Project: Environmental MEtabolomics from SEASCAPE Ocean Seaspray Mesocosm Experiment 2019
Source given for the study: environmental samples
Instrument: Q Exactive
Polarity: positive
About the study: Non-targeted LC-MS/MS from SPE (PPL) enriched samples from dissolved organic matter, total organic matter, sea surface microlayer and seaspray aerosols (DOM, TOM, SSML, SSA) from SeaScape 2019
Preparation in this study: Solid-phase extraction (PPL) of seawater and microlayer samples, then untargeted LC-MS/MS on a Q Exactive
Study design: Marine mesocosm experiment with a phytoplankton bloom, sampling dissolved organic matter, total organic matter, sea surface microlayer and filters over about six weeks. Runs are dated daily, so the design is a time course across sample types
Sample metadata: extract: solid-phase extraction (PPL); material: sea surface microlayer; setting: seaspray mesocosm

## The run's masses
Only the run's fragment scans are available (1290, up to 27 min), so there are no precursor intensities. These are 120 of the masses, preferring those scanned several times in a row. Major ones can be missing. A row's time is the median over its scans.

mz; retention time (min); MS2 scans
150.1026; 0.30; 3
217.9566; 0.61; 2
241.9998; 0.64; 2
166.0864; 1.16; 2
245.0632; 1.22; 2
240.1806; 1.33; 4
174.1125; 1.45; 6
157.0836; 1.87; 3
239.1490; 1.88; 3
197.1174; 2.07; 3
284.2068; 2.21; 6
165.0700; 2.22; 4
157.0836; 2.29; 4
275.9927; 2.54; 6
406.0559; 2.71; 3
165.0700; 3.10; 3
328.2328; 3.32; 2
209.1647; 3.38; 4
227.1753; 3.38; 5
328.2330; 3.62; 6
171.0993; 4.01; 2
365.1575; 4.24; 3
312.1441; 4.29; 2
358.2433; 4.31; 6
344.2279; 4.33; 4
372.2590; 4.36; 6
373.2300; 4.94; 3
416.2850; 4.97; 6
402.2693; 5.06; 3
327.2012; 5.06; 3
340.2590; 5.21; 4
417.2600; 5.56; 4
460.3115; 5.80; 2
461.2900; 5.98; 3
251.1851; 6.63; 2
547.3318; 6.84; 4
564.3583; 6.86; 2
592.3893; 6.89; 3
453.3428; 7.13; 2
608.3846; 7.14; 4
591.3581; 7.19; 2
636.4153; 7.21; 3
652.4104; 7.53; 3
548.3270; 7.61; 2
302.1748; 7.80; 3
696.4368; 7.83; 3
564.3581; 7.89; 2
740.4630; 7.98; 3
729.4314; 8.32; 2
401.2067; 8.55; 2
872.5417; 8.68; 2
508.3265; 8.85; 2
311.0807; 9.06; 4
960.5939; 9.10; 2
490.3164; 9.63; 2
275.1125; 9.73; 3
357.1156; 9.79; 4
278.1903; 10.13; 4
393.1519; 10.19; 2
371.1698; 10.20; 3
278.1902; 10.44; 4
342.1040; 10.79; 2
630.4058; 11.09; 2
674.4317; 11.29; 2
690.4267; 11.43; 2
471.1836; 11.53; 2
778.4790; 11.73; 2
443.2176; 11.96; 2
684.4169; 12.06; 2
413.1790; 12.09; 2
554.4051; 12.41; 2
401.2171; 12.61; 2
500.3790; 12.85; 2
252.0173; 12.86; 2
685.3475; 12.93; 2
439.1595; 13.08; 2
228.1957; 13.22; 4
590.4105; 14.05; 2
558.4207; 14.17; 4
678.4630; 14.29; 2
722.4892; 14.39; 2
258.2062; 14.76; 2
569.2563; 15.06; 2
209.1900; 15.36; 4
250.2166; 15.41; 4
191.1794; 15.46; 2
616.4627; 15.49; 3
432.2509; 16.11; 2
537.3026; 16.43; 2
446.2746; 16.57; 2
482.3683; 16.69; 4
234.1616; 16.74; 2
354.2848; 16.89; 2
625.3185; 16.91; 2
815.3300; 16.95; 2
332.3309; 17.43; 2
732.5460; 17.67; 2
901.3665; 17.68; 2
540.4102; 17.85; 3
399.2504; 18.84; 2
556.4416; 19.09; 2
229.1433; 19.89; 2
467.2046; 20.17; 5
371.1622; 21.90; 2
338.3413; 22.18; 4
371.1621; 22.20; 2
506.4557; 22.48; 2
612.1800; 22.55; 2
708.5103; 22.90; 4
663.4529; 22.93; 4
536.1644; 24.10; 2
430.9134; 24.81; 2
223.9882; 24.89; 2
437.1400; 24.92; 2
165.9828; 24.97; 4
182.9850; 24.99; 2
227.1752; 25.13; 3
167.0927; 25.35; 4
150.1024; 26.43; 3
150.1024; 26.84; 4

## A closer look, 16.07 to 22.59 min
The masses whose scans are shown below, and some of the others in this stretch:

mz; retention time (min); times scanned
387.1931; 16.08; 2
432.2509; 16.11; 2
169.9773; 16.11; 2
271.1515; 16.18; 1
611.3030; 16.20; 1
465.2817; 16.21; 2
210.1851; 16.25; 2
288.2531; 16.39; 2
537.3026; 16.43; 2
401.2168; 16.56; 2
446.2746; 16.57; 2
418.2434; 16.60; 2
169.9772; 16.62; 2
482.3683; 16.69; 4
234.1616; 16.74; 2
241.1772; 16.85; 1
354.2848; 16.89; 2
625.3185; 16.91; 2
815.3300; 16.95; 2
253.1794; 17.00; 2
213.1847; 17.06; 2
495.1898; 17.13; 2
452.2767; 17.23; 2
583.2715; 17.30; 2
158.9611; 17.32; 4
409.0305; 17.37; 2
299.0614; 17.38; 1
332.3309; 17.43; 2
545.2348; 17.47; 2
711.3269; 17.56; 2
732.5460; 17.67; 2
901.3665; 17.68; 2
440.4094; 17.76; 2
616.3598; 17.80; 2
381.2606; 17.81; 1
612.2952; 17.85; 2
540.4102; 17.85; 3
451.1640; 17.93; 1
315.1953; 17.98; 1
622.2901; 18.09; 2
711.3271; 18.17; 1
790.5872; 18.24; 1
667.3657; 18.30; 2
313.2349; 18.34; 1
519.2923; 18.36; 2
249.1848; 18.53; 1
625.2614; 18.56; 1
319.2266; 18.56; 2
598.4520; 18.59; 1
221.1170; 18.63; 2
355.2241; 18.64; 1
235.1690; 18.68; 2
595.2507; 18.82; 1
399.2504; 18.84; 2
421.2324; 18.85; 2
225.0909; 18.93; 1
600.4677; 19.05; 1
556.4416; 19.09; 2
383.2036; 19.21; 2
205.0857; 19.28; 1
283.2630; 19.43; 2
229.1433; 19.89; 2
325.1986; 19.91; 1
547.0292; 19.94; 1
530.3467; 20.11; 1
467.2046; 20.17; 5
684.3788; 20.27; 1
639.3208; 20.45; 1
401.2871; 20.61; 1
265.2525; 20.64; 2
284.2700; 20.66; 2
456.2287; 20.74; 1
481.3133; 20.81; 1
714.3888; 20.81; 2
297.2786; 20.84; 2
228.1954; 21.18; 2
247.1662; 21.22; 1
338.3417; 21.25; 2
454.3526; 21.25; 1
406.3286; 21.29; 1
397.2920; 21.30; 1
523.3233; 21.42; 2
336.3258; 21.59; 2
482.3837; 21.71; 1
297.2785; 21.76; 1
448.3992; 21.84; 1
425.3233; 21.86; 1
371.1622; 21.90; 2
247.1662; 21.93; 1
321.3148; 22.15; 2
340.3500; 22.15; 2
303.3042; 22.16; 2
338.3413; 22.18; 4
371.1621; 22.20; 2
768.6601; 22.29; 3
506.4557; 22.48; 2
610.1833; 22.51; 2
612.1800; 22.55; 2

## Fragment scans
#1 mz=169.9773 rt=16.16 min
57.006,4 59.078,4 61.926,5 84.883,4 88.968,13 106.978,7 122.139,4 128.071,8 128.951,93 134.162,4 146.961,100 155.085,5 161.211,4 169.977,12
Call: Reads as inorganic or metal-containing ion. Confidence 0.80.

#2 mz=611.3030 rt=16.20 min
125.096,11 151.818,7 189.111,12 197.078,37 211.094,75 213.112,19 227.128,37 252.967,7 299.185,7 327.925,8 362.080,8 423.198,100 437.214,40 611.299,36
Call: Tentative composition C29H48NaO12+.

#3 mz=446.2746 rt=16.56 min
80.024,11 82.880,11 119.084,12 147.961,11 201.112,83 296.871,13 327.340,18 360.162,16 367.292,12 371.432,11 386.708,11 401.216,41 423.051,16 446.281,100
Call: Precursor loses C2H7N to 401.216. Small ions: 80.024 C3H2N3+. Formula: undetermined. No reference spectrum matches.

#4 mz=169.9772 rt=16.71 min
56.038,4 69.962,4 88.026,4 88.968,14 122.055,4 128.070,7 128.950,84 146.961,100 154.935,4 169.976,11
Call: Reads as inorganic or metal-containing ion. Confidence 0.80.

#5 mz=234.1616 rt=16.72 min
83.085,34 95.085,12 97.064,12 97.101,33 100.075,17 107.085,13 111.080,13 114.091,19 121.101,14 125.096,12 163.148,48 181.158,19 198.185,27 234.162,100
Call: Precursor loses HCl to 198.185. Tentative composition C12H25ClNO+. Confidence 0.79.

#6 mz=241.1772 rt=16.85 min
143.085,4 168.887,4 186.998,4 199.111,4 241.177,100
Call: The ion is C12H26NaO3+. This ion alone may not settle the call.

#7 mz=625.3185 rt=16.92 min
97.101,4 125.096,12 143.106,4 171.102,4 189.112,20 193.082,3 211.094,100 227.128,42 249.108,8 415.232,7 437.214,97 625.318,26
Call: Assigned ions: 437.214 C21H34NaO8+, 415.232 C21H35O8+, 227.128 C12H19O4+, 211.094 C9H16NaO4+, 189.112 C9H17O4+, 125.096 C8H13O+. Tentative composition C30H50NaO12+.

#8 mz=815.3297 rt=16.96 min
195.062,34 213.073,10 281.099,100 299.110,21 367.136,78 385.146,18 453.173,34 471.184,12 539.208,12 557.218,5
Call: [M+Na]+ of C36H56O19, probably CC(O)CC(=O)OC(C)CC(=O)OC(C)CC(=O)OC(C)CC(=O)OC(C)CC(=O)OC(C)CC(=O)OC(C)CC(=O)OC(C)CC(=O)OC(C)CC(=O)O. Confidence 0.79. Class: Carboxylic acids and derivatives.
Ranked candidates for C36H56O19 [M+Na]+:
0.79 CC(O)CC(=O)OC(C)CC(=O)OC(C)CC(=O)OC(C)CC(=O)OC(C)CC(=O)OC(C)CC(=O)OC(C)CC(=O)OC(C)CC(=O)OC(C)CC(=O)O
0.21 other

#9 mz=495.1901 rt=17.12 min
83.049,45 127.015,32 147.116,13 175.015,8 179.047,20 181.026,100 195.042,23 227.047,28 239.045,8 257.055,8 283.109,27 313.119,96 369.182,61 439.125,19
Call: Small ions: 147.116 C11H15+, 83.049 C5H7O+. Formula: undetermined. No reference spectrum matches.

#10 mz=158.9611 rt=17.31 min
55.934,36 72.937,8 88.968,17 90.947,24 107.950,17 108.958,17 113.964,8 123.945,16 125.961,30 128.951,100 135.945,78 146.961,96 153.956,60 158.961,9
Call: Reads as inorganic or metal-containing ion. Confidence 0.80.

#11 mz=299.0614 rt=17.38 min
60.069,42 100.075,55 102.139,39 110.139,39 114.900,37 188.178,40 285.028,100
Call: Tentative composition C12H16N2O3PS+.

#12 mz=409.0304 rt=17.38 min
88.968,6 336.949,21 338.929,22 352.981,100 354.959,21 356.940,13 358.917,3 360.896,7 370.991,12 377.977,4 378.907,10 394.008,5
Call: Reads as inorganic or metal-containing ion. Confidence 0.80.

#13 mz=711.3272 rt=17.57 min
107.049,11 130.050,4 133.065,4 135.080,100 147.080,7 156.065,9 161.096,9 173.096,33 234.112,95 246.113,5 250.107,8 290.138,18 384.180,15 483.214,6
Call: Assigned ions: 234.112 C13H16NO3+, 173.096 C12H13O+, 135.080 C9H11O+. Tentative composition C41H47N2O9+. Confidence 0.71.

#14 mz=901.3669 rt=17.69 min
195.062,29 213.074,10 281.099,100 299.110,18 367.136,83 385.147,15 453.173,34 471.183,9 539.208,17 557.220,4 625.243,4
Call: Peaks explained: 453.173 C20H30NaO10+, 367.136 C16H24NaO8+, 281.099 C12H18NaO6+. [M+Na]+ of C40H62O21, probably CC(O)CC(=O)OC(C)CC(=O)OC(C)CC(=O)OC(C)CC(=O)OC(C)CC(=O)OC(C)CC(=O)OC(C)CC(=O)OC(C)CC(=O)OC(C)CC(=O)OC(C)CC(=O)O. Confidence 0.76. Class: Carboxylic acids and derivatives.
Ranked candidates for C40H62O21 [M+Na]+:
0.76 CC(O)CC(=O)OC(C)CC(=O)OC(C)CC(=O)OC(C)CC(=O)OC(C)CC(=O)OC(C)CC(=O)OC(C)CC(=O)OC(C)CC(=O)OC(C)CC(=O)OC(C)CC(=O)O
0.24 other

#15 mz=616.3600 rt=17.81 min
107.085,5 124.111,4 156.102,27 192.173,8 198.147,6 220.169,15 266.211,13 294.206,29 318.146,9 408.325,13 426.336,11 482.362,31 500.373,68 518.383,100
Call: Precursor loses H3PO4 to 518.383. Small ions: 156.102 C8H14NO2+. Formula: undetermined. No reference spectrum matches.

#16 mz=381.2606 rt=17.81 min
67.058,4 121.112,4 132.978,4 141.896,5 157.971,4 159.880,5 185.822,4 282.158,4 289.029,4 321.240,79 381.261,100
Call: Precursor loses C2H4O2 to 321.240. Tentative composition C20H38NaO5+. Confidence 0.53.

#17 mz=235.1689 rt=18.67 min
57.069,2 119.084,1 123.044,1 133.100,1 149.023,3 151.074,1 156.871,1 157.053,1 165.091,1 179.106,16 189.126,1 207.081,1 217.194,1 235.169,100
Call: Precursor loses C4H8 to 179.106. Assigned ions: 179.106 C11H15O2+, 57.069 C4H9+. Tentatively CCc1ccc(C(=O)OC(CC)C(C)C)cc1 (C15H22O2, [M+H]+). Confidence 0.52.
Ranked candidates for C15H22O2 [M+H]+:
0.52 CCc1ccc(C(=O)OC(CC)C(C)C)cc1
0.48 other

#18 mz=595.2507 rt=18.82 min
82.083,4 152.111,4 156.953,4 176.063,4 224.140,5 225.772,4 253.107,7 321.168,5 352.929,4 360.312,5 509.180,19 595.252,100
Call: Tentative composition C31H40NaO10+. This ion alone may not settle the call.

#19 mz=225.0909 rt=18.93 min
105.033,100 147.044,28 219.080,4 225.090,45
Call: Precursor loses C6H6 to 147.044. Fragment formulas: 147.044 C9H7O2+, 105.033 C7H5O+. [M+H]+ of C15H12O2, probably Dibenzoylmethane, O=C(CC(=O)c1ccccc1)c1ccccc1. Confidence 0.75. Class: Linear 1,3-diarylpropanoids.
Ranked candidates for C15H12O2 [M+H]+:
0.75 Dibenzoylmethane, O=C(CC(=O)c1ccccc1)c1ccccc1
0.25 other

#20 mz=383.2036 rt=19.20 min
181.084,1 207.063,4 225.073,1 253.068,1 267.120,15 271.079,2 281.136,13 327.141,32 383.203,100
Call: Precursor loses C4H8 to 327.141. [M+Na]+ of C18H32O7, probably Tributyl citrate, CCCCOC(=O)CC(O)(CC(=O)OCCCC)C(=O)OCCCC. Confidence 0.88. Class: Carboxylic acids and derivatives.
Ranked candidates for C18H32O7 [M+Na]+:
0.88 Tributyl citrate, CCCCOC(=O)CC(O)(CC(=O)OCCCC)C(=O)OCCCC
0.06 tris(2-methylpropyl) 2-hydroxypropane-1,2,3-tricarboxylate, CC(C)COC(=O)CC(O)(CC(=O)OCC(C)C)C(=O)OCC(C)C
0.06 other

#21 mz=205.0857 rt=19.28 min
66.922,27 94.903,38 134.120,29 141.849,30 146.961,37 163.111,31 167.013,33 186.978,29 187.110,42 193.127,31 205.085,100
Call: Tentative composition C12H13O3+. This scan alone may not settle the call.

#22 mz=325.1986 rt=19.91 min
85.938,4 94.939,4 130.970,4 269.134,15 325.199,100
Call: Tentative composition C16H30NaO5+.

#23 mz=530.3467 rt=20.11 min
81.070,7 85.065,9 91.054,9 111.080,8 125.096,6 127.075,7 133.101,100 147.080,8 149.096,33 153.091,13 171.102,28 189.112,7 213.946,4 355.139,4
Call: Peaks explained: 171.102 C9H15O3+, 153.091 C9H13O2+, 149.096 C10H13O+, 133.101 C10H13+, 91.054 C7H7+, 85.065 C5H9O+. Ion C31H48NO6+, likely [M+NH4]+ of C31H44O6; structure open. Confidence 0.86. Class: Benzene and substituted derivatives.

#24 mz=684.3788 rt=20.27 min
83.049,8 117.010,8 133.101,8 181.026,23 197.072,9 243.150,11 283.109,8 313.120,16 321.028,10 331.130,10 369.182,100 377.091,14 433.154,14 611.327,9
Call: Small ions: 133.101 C10H13+, 83.049 C5H7O+. Candidate ion formulas, none certain: C35H60NO8P2+ 0.35. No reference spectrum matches.

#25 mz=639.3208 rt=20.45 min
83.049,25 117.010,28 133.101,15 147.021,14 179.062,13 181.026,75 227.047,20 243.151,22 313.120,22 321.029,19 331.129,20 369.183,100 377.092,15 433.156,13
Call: Small ions: 133.101 C10H13+, 83.049 C5H7O+. Formula: undetermined. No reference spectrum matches.

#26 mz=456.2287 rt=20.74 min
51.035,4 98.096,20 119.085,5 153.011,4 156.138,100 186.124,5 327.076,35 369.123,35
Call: Small ions: 156.138 C9H18NO+, 98.096 C6H12N+. Formula: undetermined. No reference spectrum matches.

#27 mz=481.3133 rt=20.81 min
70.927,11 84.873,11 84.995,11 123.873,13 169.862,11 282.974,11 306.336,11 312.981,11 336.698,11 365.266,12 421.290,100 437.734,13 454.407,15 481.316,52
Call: The ion is C25H46NaO7+. This scan alone may not settle the call.

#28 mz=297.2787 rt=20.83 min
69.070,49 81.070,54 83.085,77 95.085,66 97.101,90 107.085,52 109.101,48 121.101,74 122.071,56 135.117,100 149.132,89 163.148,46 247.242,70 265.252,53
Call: Precursor loses CH4O to 265.252. Tentatively the lipid FA 18:1 methyl ester (C19H36O2, [M+H]+). Confidence 0.64.

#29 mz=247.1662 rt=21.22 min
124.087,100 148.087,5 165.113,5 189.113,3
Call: Assigned ions: 165.113 C8H13N4+, 148.087 C8H10N3+, 124.087 C6H10N3+. Tentative composition C12H19N6+. Confidence 0.74.

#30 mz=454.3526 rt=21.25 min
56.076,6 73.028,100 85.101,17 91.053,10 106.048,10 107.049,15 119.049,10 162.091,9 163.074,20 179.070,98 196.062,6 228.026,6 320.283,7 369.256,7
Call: Peaks explained: 179.070 C10H11O3+, 163.074 C10H11O2+, 85.101 C6H13+, 73.028 C3H5O2+. Ion C26H48NO5+, likely [M+NH4]+ of C26H44O5; structure open. Confidence 0.70.

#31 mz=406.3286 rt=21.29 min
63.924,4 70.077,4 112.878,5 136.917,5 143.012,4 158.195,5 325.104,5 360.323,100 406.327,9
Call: Precursor loses CH2O2 to 360.323. Ion C23H45NNaO3+, likely [M+Na]+ of C23H45NO3; structure open. Confidence 0.74.
Ranked candidates for C23H45NO3 [M+Na]+:
0.21 Serinolamide A, CCCCCCCCCCCCCC=CCCC(=O)N(C)C(CO)COC
0.04 11-(dodecanoylamino)undecanoic acid, CCCCCCCCCCCC(=O)NCCCCCCCCCCC(=O)O
0.75 other

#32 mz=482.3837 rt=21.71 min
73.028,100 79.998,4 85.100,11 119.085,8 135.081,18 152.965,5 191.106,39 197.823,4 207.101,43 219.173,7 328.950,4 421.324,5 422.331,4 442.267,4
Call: Tentative composition C28H52NO5+. This ion alone may not settle the call. Confidence 0.65.

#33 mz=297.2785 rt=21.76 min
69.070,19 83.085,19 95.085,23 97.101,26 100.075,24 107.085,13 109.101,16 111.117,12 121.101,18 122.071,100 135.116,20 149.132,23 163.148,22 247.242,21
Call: The ion is C19H37O2+. Confidence 0.99.

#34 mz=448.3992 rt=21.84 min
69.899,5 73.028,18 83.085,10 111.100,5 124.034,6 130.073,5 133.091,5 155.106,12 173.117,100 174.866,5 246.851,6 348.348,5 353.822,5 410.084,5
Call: Small ions: 173.117 C9H17O3+, 155.106 C9H15O2+, 83.085 C6H11+, 73.028 C3H5O2+. Candidate ion formulas, none certain: C25H54NO5+ 0.42. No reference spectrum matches.

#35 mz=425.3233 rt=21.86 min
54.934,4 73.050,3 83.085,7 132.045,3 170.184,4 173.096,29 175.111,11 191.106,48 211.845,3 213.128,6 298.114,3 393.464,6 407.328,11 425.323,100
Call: Small ions: 83.085 C6H11+. Candidate ion formulas, none certain: C23H46NaO5+ 0.09. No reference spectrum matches.

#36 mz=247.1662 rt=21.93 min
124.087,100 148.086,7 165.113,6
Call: Tentative composition C12H19N6+. Confidence 0.74.

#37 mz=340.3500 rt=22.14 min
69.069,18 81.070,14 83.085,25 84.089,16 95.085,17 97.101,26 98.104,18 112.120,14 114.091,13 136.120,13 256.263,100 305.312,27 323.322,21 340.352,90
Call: Precursor loses H2O + NH3 to 305.312. Small ions: 97.101 C7H13+, 95.085 C7H11+, 83.085 C6H11+, 81.070 C6H9+, 69.069 C5H9+. Formula: undetermined. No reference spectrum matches.

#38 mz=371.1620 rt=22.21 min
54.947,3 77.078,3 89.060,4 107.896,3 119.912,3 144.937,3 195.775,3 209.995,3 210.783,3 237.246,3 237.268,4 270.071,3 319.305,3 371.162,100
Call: Reads as siloxane background ion. This scan alone may not settle the call. Confidence 0.93.

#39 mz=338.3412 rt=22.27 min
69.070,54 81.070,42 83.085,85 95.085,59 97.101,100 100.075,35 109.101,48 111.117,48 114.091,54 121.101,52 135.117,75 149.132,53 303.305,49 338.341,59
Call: Precursor loses H2O + NH3 to 303.305. Ion C22H44NO+, likely [M+H]+ of C22H43NO; structure open. Confidence 0.97. Class: Fatty Acyls.

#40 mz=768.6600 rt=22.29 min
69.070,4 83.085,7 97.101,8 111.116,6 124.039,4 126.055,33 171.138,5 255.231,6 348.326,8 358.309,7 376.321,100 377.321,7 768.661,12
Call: Fragments: 376.321 C24H42NO2+, 126.055 C6H8NO2+. Tentative composition C48H86N3O4+. Confidence 0.57.

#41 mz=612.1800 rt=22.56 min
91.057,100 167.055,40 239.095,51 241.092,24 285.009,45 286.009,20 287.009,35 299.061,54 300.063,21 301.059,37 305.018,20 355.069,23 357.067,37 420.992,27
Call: Reads as siloxane background ion. This scan alone may not settle the call. Confidence 0.93.

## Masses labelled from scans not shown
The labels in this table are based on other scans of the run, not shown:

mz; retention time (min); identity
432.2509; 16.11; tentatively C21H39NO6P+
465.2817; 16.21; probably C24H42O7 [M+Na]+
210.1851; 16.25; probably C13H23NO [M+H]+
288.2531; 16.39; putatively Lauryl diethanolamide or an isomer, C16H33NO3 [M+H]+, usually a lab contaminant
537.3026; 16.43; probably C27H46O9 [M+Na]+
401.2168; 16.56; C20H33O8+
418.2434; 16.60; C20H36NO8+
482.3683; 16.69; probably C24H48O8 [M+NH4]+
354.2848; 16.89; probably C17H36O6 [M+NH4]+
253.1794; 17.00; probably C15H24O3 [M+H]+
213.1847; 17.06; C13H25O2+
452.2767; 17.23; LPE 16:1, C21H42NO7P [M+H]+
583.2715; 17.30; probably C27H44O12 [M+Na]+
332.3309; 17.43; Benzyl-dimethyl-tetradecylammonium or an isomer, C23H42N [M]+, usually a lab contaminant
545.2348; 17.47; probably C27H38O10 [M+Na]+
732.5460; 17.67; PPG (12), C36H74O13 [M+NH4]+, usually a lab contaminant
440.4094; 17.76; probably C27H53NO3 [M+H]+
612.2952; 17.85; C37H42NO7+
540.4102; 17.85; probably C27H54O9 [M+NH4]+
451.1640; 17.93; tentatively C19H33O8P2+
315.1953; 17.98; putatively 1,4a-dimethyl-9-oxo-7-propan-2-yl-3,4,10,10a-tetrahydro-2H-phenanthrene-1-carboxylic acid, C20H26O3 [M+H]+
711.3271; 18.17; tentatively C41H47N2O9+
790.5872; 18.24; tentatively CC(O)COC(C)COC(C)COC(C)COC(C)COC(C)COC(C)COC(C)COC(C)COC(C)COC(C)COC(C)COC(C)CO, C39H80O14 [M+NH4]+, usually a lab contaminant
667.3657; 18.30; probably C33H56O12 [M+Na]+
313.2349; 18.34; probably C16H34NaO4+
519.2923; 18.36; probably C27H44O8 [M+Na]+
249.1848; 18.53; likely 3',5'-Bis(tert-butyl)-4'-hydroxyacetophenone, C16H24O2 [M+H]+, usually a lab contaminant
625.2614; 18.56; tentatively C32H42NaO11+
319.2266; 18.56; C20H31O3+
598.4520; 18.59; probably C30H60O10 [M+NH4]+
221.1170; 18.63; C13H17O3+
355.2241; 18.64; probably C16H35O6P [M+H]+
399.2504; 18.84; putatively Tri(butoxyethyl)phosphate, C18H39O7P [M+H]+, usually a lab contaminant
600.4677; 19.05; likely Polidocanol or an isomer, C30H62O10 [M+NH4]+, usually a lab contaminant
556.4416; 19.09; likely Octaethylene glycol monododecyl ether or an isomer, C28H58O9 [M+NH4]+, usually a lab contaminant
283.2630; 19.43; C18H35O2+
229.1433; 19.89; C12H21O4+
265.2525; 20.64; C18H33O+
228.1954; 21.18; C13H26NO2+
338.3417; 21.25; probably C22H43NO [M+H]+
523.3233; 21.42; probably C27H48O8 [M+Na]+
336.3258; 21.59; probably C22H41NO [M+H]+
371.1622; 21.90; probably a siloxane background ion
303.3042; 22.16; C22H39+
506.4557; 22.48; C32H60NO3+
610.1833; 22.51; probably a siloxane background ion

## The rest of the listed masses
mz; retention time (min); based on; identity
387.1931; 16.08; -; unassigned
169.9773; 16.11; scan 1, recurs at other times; probably an inorganic or metal-containing ion (perhaps background, or a peak's tail)
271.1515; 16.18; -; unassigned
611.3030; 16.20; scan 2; tentatively C29H48NaO12+
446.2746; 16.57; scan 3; unassigned
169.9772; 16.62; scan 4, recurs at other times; probably an inorganic or metal-containing ion (perhaps background, or a peak's tail)
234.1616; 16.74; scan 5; tentatively C12H25ClNO+
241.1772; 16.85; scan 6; probably C12H26NaO3+
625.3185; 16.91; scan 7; tentatively C30H50NaO12+
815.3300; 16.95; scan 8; likely CC(O)CC(=O)OC(C)CC(=O)OC(C)CC(=O)OC(C)CC(=O)OC(C)CC(=O)OC(C)CC(=O)OC(C)CC(=O)OC(C)CC(=O)OC(C)CC(=O)O, C36H56O19 [M+Na]+, usually a lab contaminant
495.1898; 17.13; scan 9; unassigned
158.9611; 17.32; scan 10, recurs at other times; probably an inorganic or metal-containing ion (perhaps background, or a peak's tail)
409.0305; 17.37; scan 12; probably an inorganic or metal-containing ion
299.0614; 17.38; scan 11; tentatively C12H16N2O3PS+
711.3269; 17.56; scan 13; tentatively C41H47N2O9+
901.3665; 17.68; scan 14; likely CC(O)CC(=O)OC(C)CC(=O)OC(C)CC(=O)OC(C)CC(=O)OC(C)CC(=O)OC(C)CC(=O)OC(C)CC(=O)OC(C)CC(=O)OC(C)CC(=O)OC(C)CC(=O)O, C40H62O21 [M+Na]+
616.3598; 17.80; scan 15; unassigned
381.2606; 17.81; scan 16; tentatively C20H38NaO5+
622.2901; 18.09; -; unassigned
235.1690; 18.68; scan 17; tentatively CCc1ccc(C(=O)OC(CC)C(C)C)cc1, C15H22O2 [M+H]+
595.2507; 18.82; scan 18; tentatively C31H40NaO10+
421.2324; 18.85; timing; probably [M+Na]+ of the molecule that gives 399.2504 (putatively Tri(butoxyethyl)phosphate), usually a lab contaminant
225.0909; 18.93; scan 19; likely Dibenzoylmethane, C15H12O2 [M+H]+
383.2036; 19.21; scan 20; likely Tributyl citrate, C18H32O7 [M+Na]+, usually a lab contaminant
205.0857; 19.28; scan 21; tentatively C12H13O3+
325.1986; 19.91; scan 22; tentatively C16H30NaO5+
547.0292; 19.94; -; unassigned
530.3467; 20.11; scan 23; probably C31H44O6 [M+NH4]+
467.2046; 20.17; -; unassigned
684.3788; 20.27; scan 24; unassigned
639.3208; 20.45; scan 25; unassigned
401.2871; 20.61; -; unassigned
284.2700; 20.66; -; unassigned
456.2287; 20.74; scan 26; unassigned
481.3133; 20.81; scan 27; probably C25H46NaO7+
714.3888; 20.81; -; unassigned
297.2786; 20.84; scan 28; tentatively FA 18:1 methyl ester, C19H36O2 [M+H]+
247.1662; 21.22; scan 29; tentatively C12H19N6+
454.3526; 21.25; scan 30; probably C26H44O5 [M+NH4]+
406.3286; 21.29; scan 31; probably C23H45NO3 [M+Na]+
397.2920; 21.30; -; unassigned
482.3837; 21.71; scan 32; tentatively C28H52NO5+
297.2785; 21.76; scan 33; C19H37O2+
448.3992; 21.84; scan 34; unassigned
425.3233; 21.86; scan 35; unassigned
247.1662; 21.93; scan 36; tentatively C12H19N6+
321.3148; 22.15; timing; probably [M+H-NH3]+ of the molecule that gives 338.3413 (C22H43NO)
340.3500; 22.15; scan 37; unassigned
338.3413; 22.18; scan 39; probably C22H43NO [M+H]+
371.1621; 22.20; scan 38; probably a siloxane background ion
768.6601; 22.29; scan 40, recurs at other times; tentatively C48H86N3O4+ (perhaps background, or a peak's tail)
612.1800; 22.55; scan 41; probably a siloxane background ion

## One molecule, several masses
- At 18.84 min, 2 masses probably come from one molecule, putatively Tri(butoxyethyl)phosphate (C18H39O7P), usually a lab contaminant: 399.2504 [M+H]+ and 421.2324 [M+Na]+.
- At 22.18 min, 2 masses probably come from one molecule, C22H43NO: 338.3413 [M+H]+ and 321.3148 [M+H-NH3]+.